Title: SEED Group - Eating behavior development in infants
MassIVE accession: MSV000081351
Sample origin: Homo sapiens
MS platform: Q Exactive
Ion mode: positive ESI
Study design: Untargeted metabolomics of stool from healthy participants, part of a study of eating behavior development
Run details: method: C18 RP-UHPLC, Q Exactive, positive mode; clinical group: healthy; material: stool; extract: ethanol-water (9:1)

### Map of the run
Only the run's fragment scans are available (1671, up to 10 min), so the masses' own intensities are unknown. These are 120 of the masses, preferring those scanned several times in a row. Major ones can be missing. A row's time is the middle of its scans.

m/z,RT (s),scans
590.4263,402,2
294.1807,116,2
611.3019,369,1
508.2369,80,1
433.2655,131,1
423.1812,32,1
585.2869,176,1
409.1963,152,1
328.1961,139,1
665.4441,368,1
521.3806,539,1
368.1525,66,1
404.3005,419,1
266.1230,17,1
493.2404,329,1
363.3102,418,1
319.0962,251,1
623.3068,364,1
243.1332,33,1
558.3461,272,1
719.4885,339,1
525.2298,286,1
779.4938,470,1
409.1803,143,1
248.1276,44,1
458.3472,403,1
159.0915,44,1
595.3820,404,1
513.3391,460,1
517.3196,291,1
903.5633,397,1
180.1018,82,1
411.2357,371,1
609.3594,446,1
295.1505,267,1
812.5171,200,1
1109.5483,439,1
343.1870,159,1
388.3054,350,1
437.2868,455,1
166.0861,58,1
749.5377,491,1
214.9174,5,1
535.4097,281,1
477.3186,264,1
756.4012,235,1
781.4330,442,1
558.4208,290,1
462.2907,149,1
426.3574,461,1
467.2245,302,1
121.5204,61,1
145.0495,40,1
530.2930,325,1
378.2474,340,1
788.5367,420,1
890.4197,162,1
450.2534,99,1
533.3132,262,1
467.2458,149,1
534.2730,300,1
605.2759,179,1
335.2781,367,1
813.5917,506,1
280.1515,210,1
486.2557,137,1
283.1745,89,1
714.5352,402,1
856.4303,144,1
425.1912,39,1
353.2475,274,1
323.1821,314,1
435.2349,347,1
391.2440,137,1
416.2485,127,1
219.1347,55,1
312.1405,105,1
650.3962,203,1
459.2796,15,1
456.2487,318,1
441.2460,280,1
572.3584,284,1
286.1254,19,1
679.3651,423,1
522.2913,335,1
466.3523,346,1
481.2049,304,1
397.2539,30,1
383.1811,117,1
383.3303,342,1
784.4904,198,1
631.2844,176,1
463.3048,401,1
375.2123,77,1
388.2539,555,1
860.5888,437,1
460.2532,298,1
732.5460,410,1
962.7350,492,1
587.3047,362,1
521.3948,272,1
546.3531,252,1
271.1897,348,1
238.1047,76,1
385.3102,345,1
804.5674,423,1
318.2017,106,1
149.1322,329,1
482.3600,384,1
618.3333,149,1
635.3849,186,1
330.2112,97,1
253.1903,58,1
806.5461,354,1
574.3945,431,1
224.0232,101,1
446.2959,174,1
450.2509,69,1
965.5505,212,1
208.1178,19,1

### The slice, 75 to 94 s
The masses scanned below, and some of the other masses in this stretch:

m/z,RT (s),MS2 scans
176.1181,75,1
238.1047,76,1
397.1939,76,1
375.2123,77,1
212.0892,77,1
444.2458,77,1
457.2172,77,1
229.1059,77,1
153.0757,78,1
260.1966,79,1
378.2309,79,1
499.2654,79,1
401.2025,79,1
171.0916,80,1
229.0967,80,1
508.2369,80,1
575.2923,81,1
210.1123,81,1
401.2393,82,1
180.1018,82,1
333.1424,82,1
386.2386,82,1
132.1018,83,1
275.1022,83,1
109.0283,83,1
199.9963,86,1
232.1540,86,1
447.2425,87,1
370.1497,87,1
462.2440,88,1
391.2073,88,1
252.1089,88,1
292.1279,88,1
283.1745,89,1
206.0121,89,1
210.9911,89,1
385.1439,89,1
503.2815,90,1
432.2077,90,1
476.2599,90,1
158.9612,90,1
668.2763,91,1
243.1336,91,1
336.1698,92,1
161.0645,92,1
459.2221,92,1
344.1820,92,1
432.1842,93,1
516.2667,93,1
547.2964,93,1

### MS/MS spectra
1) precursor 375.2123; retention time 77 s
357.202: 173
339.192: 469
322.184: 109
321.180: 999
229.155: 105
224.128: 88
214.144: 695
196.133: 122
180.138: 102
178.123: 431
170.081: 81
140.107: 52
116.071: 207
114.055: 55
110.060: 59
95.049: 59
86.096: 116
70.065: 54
C17H31N2O7+; most likely C17H30N2O7 as [M+H]+. No structure assigned. Class: Carboxylic acids and derivatives.
Annotated peaks: 70.065: C4H8N+; 86.096: C5H12N+; 95.049: C6H7O+; 110.060: C6H8NO+; 114.055: C5H8NO2+; 116.071: C5H10NO2+; 140.107: C8H14NO+; 170.081: C8H12NO3+; 178.123: C11H16NO+; 180.138: C11H18NO+; 196.133: C11H18NO2+; 214.144: C11H20NO3+; 224.128: C12H18NO3+; 229.155: C11H21N2O3+; 321.180: C17H25N2O4+ (3 H2O lost); 339.192: C17H27N2O5+ (2 H2O lost); 357.202: C17H29N2O6+ (H2O lost)

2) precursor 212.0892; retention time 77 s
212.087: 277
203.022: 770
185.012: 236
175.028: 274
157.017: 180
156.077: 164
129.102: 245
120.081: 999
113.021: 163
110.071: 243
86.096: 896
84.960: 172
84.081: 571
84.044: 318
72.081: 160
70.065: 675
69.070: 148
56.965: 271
C8H15NNaO4+; most likely C8H15NO4 as [M+Na]+. No structure assigned. Class: Carboxylic acids and derivatives. Another ion of the same compound would help confirm this.
Annotated peaks: 69.070: C5H9+; 70.065: C4H8N+; 72.081: C4H10N+; 84.044: C4H6NO+; 84.081: C5H10N+; 86.096: C5H12N+; 113.021: C3H6NaO3+ (C5H9NO lost); 120.081: C8H10N+; 212.087: C8H15NNaO4+ (precursor)

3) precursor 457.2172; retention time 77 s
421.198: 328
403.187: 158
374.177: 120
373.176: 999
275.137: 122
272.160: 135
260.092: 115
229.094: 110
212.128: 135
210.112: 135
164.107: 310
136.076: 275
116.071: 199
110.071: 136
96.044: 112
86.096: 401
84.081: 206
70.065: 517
C21H33N2O9+; most likely C21H32N2O9 as [M+H]+. No structure assigned. Class: Carboxylic acids and derivatives.
Annotated peaks: 70.065: C4H8N+; 84.081: C5H10N+; 86.096: C5H12N+; 96.044: C5H6NO+; 116.071: C5H10NO2+; 136.076: C8H10NO+; 164.107: C10H14NO+; 210.112: C11H16NO3+; 212.128: C11H18NO3+; 229.094: C10H15NO5+•; 373.176: C20H25N2O5+; 403.187: C21H27N2O6+ (3 H2O lost); 421.198: C21H29N2O7+ (2 H2O lost)

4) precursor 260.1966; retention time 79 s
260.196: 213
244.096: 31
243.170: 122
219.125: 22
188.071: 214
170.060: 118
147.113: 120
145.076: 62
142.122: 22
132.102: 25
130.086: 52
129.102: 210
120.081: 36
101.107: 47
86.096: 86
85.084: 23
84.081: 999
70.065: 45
[M+H]+ of C12H25N3O3. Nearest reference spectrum H-Lys-Leu-OH, CC(C)CC(NC(=O)C(N)CCCCN)C(=O)O; the fit is partial, so an isomer is as likely. The isomer Lysyl-Isoleucine (CCC(C)C(NC(=O)C(N)CCCCN)C(=O)O) fits about as well. Class: Organic acids and derivatives > Carboxylic acids and derivatives.
Annotated peaks: 84.081: C5H10N+; 86.096: C5H12N+; 101.107: C5H13N2+; 129.102: C6H13N2O+; 130.086: C6H12NO2+; 132.102: C6H14NO2+; 147.113: C6H15N2O2+; 243.170: C12H23N2O3+ (NH3 lost); 260.196: C12H26N3O3+ (precursor)

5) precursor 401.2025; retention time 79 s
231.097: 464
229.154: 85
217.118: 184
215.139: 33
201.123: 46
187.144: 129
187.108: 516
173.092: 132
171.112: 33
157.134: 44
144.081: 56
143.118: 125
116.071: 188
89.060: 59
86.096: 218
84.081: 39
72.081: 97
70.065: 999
C17H29N4O7+; most likely C17H28N4O7 as [M+H]+. No structure assigned.
Annotated peaks: 70.065: C4H8N+; 72.081: C4H10N+; 86.096: C5H12N+; 89.060: C4H9O2+; 116.071: C5H10NO2+; 143.118: C7H15N2O+; 144.081: C10H10N+; 157.134: C8H17N2O+; 173.092: C7H13N2O3+; 187.108: C8H15N2O3+; 187.144: C9H19N2O2+; 201.123: C9H17N2O3+; 217.118: C9H17N2O4+; 229.154: C11H21N2O3+; 231.097: C9H15N2O5+

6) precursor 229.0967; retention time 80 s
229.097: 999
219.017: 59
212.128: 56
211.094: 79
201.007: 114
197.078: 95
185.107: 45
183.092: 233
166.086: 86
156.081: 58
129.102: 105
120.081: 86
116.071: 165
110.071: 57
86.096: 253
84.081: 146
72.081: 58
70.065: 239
Ion formula probably C13H13N2O2+.

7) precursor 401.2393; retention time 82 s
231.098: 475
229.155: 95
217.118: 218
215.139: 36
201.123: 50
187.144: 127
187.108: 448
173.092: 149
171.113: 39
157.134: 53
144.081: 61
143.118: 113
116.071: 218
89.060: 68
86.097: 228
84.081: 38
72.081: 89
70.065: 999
C18H33N4O6+; most likely C18H32N4O6 as [M+H]+. No structure assigned.
Annotated peaks: 70.065: C4H8N+; 72.081: C4H10N+; 86.097: C5H12N+; 89.060: C4H9O2+; 116.071: C5H10NO2+; 143.118: C7H15N2O+; 144.081: C10H10N+; 157.134: C8H17N2O+; 173.092: C7H13N2O3+; 187.108: C8H15N2O3+; 187.144: C9H19N2O2+; 201.123: C9H17N2O3+; 217.118: C9H17N2O4+; 229.155: C11H21N2O3+; 231.098: C9H15N2O5+

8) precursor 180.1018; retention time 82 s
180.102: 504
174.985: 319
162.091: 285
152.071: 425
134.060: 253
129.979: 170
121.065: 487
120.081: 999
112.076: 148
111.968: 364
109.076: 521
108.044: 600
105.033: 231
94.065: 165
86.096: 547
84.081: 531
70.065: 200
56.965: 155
The ion is C10H14NO2+.
Annotated peaks: 70.065: C4H8N+; 84.081: C5H10N+ (C5H4O2 lost); 94.065: C6H8N+ (C4H6O2 lost); 105.033: C7H5O+ (C3H9NO lost); 108.044: C6H6NO+ (C4H8O lost); 112.076: C6H10NO+ (C4H4O lost); 120.081: C8H10N+ (C2H4O2 lost); 121.065: C8H9O+ (C2H5NO lost); 134.060: C8H8NO+ (C2H6O lost); 152.071: C8H10NO2+ (C2H4 lost); 162.091: C10H12NO+ (H2O lost); 180.102: C10H14NO2+ (precursor)

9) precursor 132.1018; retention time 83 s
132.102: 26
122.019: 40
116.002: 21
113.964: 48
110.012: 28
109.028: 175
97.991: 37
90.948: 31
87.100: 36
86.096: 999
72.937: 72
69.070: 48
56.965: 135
The ion is C6H14NO2+. Class: Carboxylic acids and derivatives. May be an in-source fragment.
Annotated peaks: 69.070: C5H9+ (CH5NO2 lost); 86.096: C5H12N+ (CH2O2 lost); 132.102: C6H14NO2+ (precursor)

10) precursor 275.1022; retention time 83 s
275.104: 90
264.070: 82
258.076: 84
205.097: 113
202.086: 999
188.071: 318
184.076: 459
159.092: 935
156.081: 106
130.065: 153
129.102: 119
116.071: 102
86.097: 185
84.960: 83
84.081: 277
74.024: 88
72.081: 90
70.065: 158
Ion C14H15N2O4+; neutral C14H14N2O4, RDBE 9; structure open.
Annotated peaks: 70.065: C4H8N+; 72.081: C4H10N+; 74.024: C2H4NO2+; 84.081: C5H10N+; 116.071: C5H10NO2+; 130.065: C9H8N+; 156.081: C11H10N+; 159.092: C10H11N2+; 184.076: C12H10NO+ (C2H5NO3 lost); 188.071: C11H10NO2+ (C3H5NO2 lost); 202.086: C12H12NO2+ (C2H3NO2 lost); 205.097: C11H13N2O2+ (C3H2O2 lost); 258.076: C14H12NO4+ (NH3 lost); 275.104: C14H15N2O4+ (precursor)

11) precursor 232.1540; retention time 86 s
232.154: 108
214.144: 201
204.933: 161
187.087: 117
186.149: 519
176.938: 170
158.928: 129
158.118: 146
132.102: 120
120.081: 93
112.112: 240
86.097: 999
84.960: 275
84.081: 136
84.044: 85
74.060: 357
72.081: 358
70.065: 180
The ion is C11H22NO4+. Class: Carboxylic acids and derivatives.
Annotated peaks: 70.065: C4H8N+; 72.081: C4H10N+; 74.060: C3H8NO+; 84.044: C4H6NO+; 84.081: C5H10N+; 86.097: C5H12N+; 112.112: C7H14N+; 120.081: C8H10N+; 132.102: C6H14NO2+; 158.118: C8H16NO2+ (C3H6O2 lost); 186.149: C10H20NO2+ (CH2O2 lost); 214.144: C11H20NO3+ (H2O lost); 232.154: C11H22NO4+ (precursor)

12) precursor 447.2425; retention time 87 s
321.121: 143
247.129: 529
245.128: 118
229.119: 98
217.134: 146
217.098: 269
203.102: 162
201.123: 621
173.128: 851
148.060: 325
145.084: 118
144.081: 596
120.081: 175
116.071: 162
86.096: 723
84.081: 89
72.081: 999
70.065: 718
Small ions: 173.128 C8H17N2O2+, 144.081 C10H10N+, 120.081 C8H10N+, 116.071 C5H10NO2+, 86.096 C5H12N+, 84.081 C5H10N+, 72.081 C4H10N+, 70.065 C4H8N+. Often a marker: 120.081 (phenylalanine immonium), 86.096 (leucine or isoleucine immonium), 70.065 (proline immonium); isomers are possible.

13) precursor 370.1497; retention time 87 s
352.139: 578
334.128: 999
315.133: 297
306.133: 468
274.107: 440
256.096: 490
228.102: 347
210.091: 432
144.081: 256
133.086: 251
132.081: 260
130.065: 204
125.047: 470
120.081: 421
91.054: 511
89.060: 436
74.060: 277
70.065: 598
Formula only (level 4): ion C17H24NO8+; adduct uncertain.
Annotated peaks: 70.065: C4H8N+; 74.060: C3H8NO+; 89.060: C4H9O2+; 91.054: C7H7+; 120.081: C8H10N+; 125.047: C6H7NO2+•; 130.065: C9H8N+; 132.081: C9H10N+; 144.081: C10H10N+; 210.091: C14H12NO+; 228.102: C14H14NO2+; 256.096: C15H14NO3+; 274.107: C15H16NO4+; 306.133: C16H20NO5+ (CH2O2 + H2O lost); 334.128: C17H20NO6+ (2 H2O lost); 352.139: C17H22NO7+ (H2O lost)

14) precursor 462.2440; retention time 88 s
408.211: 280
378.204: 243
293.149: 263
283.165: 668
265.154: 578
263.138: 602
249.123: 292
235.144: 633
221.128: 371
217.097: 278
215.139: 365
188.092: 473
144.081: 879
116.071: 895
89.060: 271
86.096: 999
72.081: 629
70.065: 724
C20H36N3O9+; most likely C20H35N3O9 as [M+H]+. No structure assigned. This scan alone may not settle the call.
Annotated peaks: 70.065: C4H8N+; 72.081: C4H10N+; 86.096: C5H12N+; 89.060: C4H9O2+; 116.071: C5H10NO2+; 144.081: C10H10N+; 188.092: C8H14NO4+; 215.139: C10H19N2O3+; 217.097: C12H13N2O2+; 221.128: C12H17N2O2+; 235.144: C13H19N2O2+; 249.123: C13H17N2O3+; 265.154: C14H21N2O3+; 283.165: C14H23N2O4+; 378.204: C19H28N3O5+

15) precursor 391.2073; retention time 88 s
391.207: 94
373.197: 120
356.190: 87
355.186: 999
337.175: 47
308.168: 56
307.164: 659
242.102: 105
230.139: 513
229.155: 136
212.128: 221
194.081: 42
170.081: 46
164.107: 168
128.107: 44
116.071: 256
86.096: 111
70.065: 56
C17H31N2O8+; most likely C17H30N2O8 as [M+H]+. No structure assigned. Class: Carboxylic acids and derivatives.
Structure candidates for C17H30N2O8 [M+H]+, most likely first: CC(C)CC(NCC(=O)C(O)C(O)C(O)CO)C(=O)N1CCCC1C(=O)O (in silico) (15%); none of these (85%)
Annotated peaks: 70.065: C4H8N+; 86.096: C5H12N+; 116.071: C5H10NO2+; 128.107: C7H14NO+; 164.107: C10H14NO+; 170.081: C8H12NO3+; 194.081: C10H12NO3+; 212.128: C11H18NO3+; 229.155: C11H21N2O3+; 230.139: C11H20NO4+; 242.102: C11H16NO5+; 307.164: C16H23N2O4+; 337.175: C17H25N2O5+ (3 H2O lost); 355.186: C17H27N2O6+ (2 H2O lost); 373.197: C17H29N2O7+ (H2O lost); 391.207: C17H31N2O8+ (precursor)

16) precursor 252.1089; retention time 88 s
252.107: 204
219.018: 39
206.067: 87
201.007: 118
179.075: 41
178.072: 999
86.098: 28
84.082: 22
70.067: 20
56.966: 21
C10H14N5O3+; most likely C10H13N5O3 as [M+H]+. No structure assigned. Class: Carboxylic acids and derivatives.
Structure candidates for C10H13N5O3 [M+H]+, most likely first: CCOC(=O)C(C)Nc1nc2nc[nH]c2c(=O)[nH]1 (in silico) (15%); none of these (85%)
Annotated peaks: 178.072: C7H8N5O+ (C3H6O2 lost); 206.067: C8H8N5O2+ (C2H6O lost); 252.107: C10H14N5O3+ (precursor)

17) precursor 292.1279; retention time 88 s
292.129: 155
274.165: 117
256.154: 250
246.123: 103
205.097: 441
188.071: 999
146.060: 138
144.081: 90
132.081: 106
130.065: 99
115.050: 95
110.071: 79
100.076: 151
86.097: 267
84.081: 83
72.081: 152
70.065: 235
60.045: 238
Likely NC(CO)C(=O)NC(Cc1c[nH]c2ccccc12)C(=O)O or a close isomer (C14H17N3O4, [M+H]+). Class: Carboxylic acids and derivatives.
Annotated peaks: 60.045: C2H6NO+; 70.065: C4H8N+; 72.081: C4H10N+; 84.081: C5H10N+; 86.097: C5H12N+; 100.076: C5H10NO+; 110.071: C5H8N3+; 115.050: C4H7N2O2+; 130.065: C9H8N+; 132.081: C9H10N+; 144.081: C10H10N+; 146.060: C9H8NO+; 188.071: C11H10NO2+; 205.097: C11H13N2O2+ (C3H5NO2 lost); 246.123: C13H16N3O2+ (CH2O2 lost); 292.129: C14H18N3O4+ (precursor)

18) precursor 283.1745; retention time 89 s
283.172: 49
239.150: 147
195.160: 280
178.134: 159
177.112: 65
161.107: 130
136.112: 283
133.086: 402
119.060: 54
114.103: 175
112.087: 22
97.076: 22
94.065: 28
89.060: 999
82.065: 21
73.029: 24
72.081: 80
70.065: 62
Tentatively Hexaethylene glycol, OCCOCCOCCOCCOCCOCCO (C12H26O7, [M+H]+).
Structure candidates for C12H26O7 [M+H]+, most likely first: Hexaethylene glycol, OCCOCCOCCOCCOCCOCCO (58%); CC(OCCOCCO)OC(C)OCCOCCO (5%); none of these (37%)
Annotated peaks: 89.060: C4H9O2+; 177.112: C8H17O4+; 239.150: C10H23O6+ (C2H4O lost); 283.172: C12H27O7+ (precursor)

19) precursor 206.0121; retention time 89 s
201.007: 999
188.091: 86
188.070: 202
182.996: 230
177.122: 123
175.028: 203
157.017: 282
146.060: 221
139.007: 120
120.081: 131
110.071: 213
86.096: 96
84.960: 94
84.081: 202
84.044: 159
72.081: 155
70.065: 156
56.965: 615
Likely calcium adduct ion: CaC8H8NO3+.

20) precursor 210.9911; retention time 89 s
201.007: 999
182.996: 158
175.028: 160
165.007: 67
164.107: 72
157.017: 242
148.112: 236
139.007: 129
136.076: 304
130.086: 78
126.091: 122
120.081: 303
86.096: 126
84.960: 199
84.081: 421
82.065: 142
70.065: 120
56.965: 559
Likely calcium adduct ion: CaC7H7O5+.

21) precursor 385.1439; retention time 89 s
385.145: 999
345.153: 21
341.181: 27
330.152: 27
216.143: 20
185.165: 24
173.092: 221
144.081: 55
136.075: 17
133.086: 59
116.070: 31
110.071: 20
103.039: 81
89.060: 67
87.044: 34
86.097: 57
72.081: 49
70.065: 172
Ion formula probably C17H25N2O6S+. This scan alone may not settle the call.
Annotated peaks: 70.065: C4H8N+; 72.081: C4H10N+; 86.097: C5H12N+; 87.044: C4H7O2+; 89.060: C4H9O2+; 103.039: C4H7O3+; 116.070: C5H10NO2+; 136.075: C8H10NO+; 144.081: C10H10N+; 173.092: C7H13N2O3+; 185.165: C10H21N2O+; 385.145: C17H25N2O6S+ (precursor)

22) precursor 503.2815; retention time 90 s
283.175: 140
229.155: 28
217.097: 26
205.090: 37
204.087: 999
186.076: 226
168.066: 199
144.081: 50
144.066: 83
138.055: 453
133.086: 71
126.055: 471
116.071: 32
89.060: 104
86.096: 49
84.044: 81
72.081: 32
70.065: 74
C20H43N2O12+; most likely C20H39NO12 as [M+NH4]+. No structure assigned. Class: Organooxygen compounds.
Structure candidates for C20H39NO12 [M+NH4]+, most likely first: CC(=O)NC1C(OCCOCCOCCOCCOCCOCCO)OC(CO)C(O)C1O (in silico) (16%); none of these (84%)
Annotated peaks: 70.065: C4H8N+; 84.044: C4H6NO+; 86.096: C5H12N+; 89.060: C4H9O2+; 126.055: C6H8NO2+; 138.055: C7H8NO2+; 144.066: C6H10NO3+; 144.081: C10H10N+; 168.066: C8H10NO3+; 186.076: C8H12NO4+; 204.087: C8H14NO5+; 283.175: C12H27O7+

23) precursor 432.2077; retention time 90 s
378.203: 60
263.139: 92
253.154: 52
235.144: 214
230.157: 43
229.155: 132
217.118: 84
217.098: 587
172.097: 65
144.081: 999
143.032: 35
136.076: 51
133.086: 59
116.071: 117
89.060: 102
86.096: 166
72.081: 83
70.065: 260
Small ions: 144.081 C10H10N+, 136.076 C8H10NO+, 116.071 C5H10NO2+, 89.060 C4H9O2+, 86.096 C5H12N+, 72.081 C4H10N+, 70.065 C4H8N+. Often a marker: 86.096 (leucine or isoleucine immonium), 70.065 (proline immonium); isomers are possible.

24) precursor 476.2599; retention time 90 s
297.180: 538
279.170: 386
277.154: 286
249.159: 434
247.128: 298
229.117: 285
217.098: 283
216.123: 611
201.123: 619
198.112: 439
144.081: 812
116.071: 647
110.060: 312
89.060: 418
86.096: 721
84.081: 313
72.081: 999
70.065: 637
C21H38N3O9+; most likely C21H37N3O9 as [M+H]+. No structure assigned. This scan alone may not settle the call.
Annotated peaks: 70.065: C4H8N+; 72.081: C4H10N+; 84.081: C5H10N+; 86.096: C5H12N+; 89.060: C4H9O2+; 110.060: C6H8NO+; 116.071: C5H10NO2+; 144.081: C10H10N+; 198.112: C10H16NO3+; 201.123: C9H17N2O3+; 216.123: C10H18NO4+; 217.098: C12H13N2O2+; 229.117: C10H17N2O4+; 247.128: C10H19N2O5+; 249.159: C14H21N2O2+; 279.170: C15H23N2O3+; 297.180: C15H25N2O4+

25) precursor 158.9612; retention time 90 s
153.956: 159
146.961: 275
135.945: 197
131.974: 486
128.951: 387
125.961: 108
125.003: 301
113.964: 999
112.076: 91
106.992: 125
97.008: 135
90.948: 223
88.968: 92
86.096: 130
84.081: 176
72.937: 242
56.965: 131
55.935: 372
Reads as inorganic or metal-containing ion.

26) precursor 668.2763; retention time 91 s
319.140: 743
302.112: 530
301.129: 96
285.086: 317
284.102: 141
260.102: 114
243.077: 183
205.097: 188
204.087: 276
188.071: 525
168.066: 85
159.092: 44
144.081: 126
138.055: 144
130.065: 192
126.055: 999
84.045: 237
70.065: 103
The ion is C29H42N5O13+.
Annotated peaks: 70.065: C4H8N+; 84.045: C4H6NO+; 126.055: C6H8NO2+; 130.065: C9H8N+; 138.055: C7H8NO2+; 144.081: C10H10N+; 159.092: C10H11N2+; 168.066: C8H10NO3+; 188.071: C11H10NO2+; 204.087: C8H14NO5+; 205.097: C11H13N2O2+; 243.077: C13H11N2O3+; 260.102: C13H14N3O3+; 284.102: C15H14N3O3+; 285.086: C15H13N2O4+; 302.112: C15H16N3O4+

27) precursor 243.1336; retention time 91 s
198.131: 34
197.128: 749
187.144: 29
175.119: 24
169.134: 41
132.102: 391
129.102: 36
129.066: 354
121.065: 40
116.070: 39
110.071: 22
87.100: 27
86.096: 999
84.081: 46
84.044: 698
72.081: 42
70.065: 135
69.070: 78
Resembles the [M+H]+ spectrum of Pyroglutamylvaline (CC(C)C(NC(=O)C1CCC(=O)N1)C(=O)O, m/z 229.1183); the precursor differs by +CH2. Formula C11H18N2O4, [M+H]+. Probably one more CH2 (methylated form or homolog); the site is not known. The formula is firmer than the structure.
Annotated peaks: 69.070: C5H9+; 70.065: C4H8N+; 72.081: C4H10N+; 84.044: C4H6NO+; 84.081: C5H10N+; 86.096: C5H12N+; 116.070: C5H10NO2+; 129.066: C5H9N2O2+; 132.102: C6H14NO2+; 169.134: C9H17N2O+ (C2H2O3 lost); 197.128: C10H17N2O2+ (CH2O2 lost)

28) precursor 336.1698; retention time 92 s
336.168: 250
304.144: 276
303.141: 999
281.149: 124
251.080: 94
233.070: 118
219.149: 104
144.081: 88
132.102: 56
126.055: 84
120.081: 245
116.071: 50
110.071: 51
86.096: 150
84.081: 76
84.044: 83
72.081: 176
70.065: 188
Small ions: 144.081 C10H10N+, 132.102 C6H14NO2+, 126.055 C6H8NO2+, 120.081 C8H10N+, 86.096 C5H12N+, 84.081 C5H10N+, 84.044 C4H6NO+, 72.081 C4H10N+, 70.065 C4H8N+. Often a marker: 120.081 (phenylalanine immonium), 70.065 (proline immonium); isomers are possible.

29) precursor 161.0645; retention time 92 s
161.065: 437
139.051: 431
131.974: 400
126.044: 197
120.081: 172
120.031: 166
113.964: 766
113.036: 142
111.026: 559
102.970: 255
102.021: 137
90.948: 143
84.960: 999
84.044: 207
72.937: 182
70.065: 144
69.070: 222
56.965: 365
Small ions: 69.070 C5H9+.

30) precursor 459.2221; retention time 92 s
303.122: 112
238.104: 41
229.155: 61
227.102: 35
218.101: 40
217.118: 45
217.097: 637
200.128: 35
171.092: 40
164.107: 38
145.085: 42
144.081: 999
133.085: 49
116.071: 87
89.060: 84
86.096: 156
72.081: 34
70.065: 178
Small ions: 144.081 C10H10N+, 116.071 C5H10NO2+, 89.060 C4H9O2+, 86.096 C5H12N+, 70.065 C4H8N+. Often a marker: 86.096 (leucine or isoleucine immonium), 70.065 (proline immonium); isomers are possible.

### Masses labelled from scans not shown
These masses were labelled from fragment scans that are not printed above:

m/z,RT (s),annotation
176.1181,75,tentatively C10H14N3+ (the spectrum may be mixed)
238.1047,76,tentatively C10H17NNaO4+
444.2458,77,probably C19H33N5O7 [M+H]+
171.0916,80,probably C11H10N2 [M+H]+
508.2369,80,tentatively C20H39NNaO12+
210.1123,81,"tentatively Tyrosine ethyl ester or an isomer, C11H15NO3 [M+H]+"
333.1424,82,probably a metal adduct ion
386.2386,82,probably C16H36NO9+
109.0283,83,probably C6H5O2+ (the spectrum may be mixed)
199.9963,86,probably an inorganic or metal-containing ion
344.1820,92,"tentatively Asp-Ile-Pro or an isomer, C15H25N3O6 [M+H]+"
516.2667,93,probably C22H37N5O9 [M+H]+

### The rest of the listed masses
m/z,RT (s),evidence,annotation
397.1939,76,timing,probably [M+Na]+ of the molecule that gives 375.2123 (C17H30N2O7)
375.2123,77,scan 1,probably C17H30N2O7 [M+H]+
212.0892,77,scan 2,probably C8H15NO4 [M+Na]+
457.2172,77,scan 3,probably C21H32N2O9 [M+H]+
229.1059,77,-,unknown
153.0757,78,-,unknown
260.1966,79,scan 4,"tentatively H-Lys-Leu-OH or an isomer, C12H25N3O3 [M+H]+"
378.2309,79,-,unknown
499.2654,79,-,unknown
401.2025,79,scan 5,probably C17H28N4O7 [M+H]+
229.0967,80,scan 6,tentatively C13H13N2O2+
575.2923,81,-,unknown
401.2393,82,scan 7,probably C18H32N4O6 [M+H]+
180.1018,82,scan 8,C10H14NO2+
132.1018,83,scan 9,C6H14NO2+
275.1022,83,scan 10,C14H15N2O4+
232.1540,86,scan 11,C11H22NO4+
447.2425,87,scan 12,unknown
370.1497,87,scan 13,C17H24NO8+
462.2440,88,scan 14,probably C20H35N3O9 [M+H]+
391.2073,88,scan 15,probably C17H30N2O8 [M+H]+
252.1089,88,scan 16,probably C10H13N5O3 [M+H]+
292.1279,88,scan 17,"likely NC(CO)C(=O)NC(Cc1c[nH]c2ccccc12)C(=O)O or an isomer, C14H17N3O4 [M+H]+"
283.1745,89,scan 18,"tentatively Hexaethylene glycol, C12H26O7 [M+H]+, usually a lab contaminant"
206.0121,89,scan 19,probably a calcium adduct ion
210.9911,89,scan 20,probably a calcium adduct ion
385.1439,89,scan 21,tentatively C17H25N2O6S+
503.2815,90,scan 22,probably C20H39NO12 [M+NH4]+
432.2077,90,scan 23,unknown
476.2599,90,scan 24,probably C21H37N3O9 [M+H]+
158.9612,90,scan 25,probably an inorganic or metal-containing ion
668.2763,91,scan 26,C29H42N5O13+
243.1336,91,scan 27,probably C11H18N2O4 [M+H]+
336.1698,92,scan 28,unknown
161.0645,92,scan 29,unknown
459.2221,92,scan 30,unknown
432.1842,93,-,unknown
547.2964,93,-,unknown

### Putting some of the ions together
- At 77 s, 2 masses probably come from one molecule, C17H30N2O7: 375.2123 [M+H]+ and 397.1939 [M+Na]+.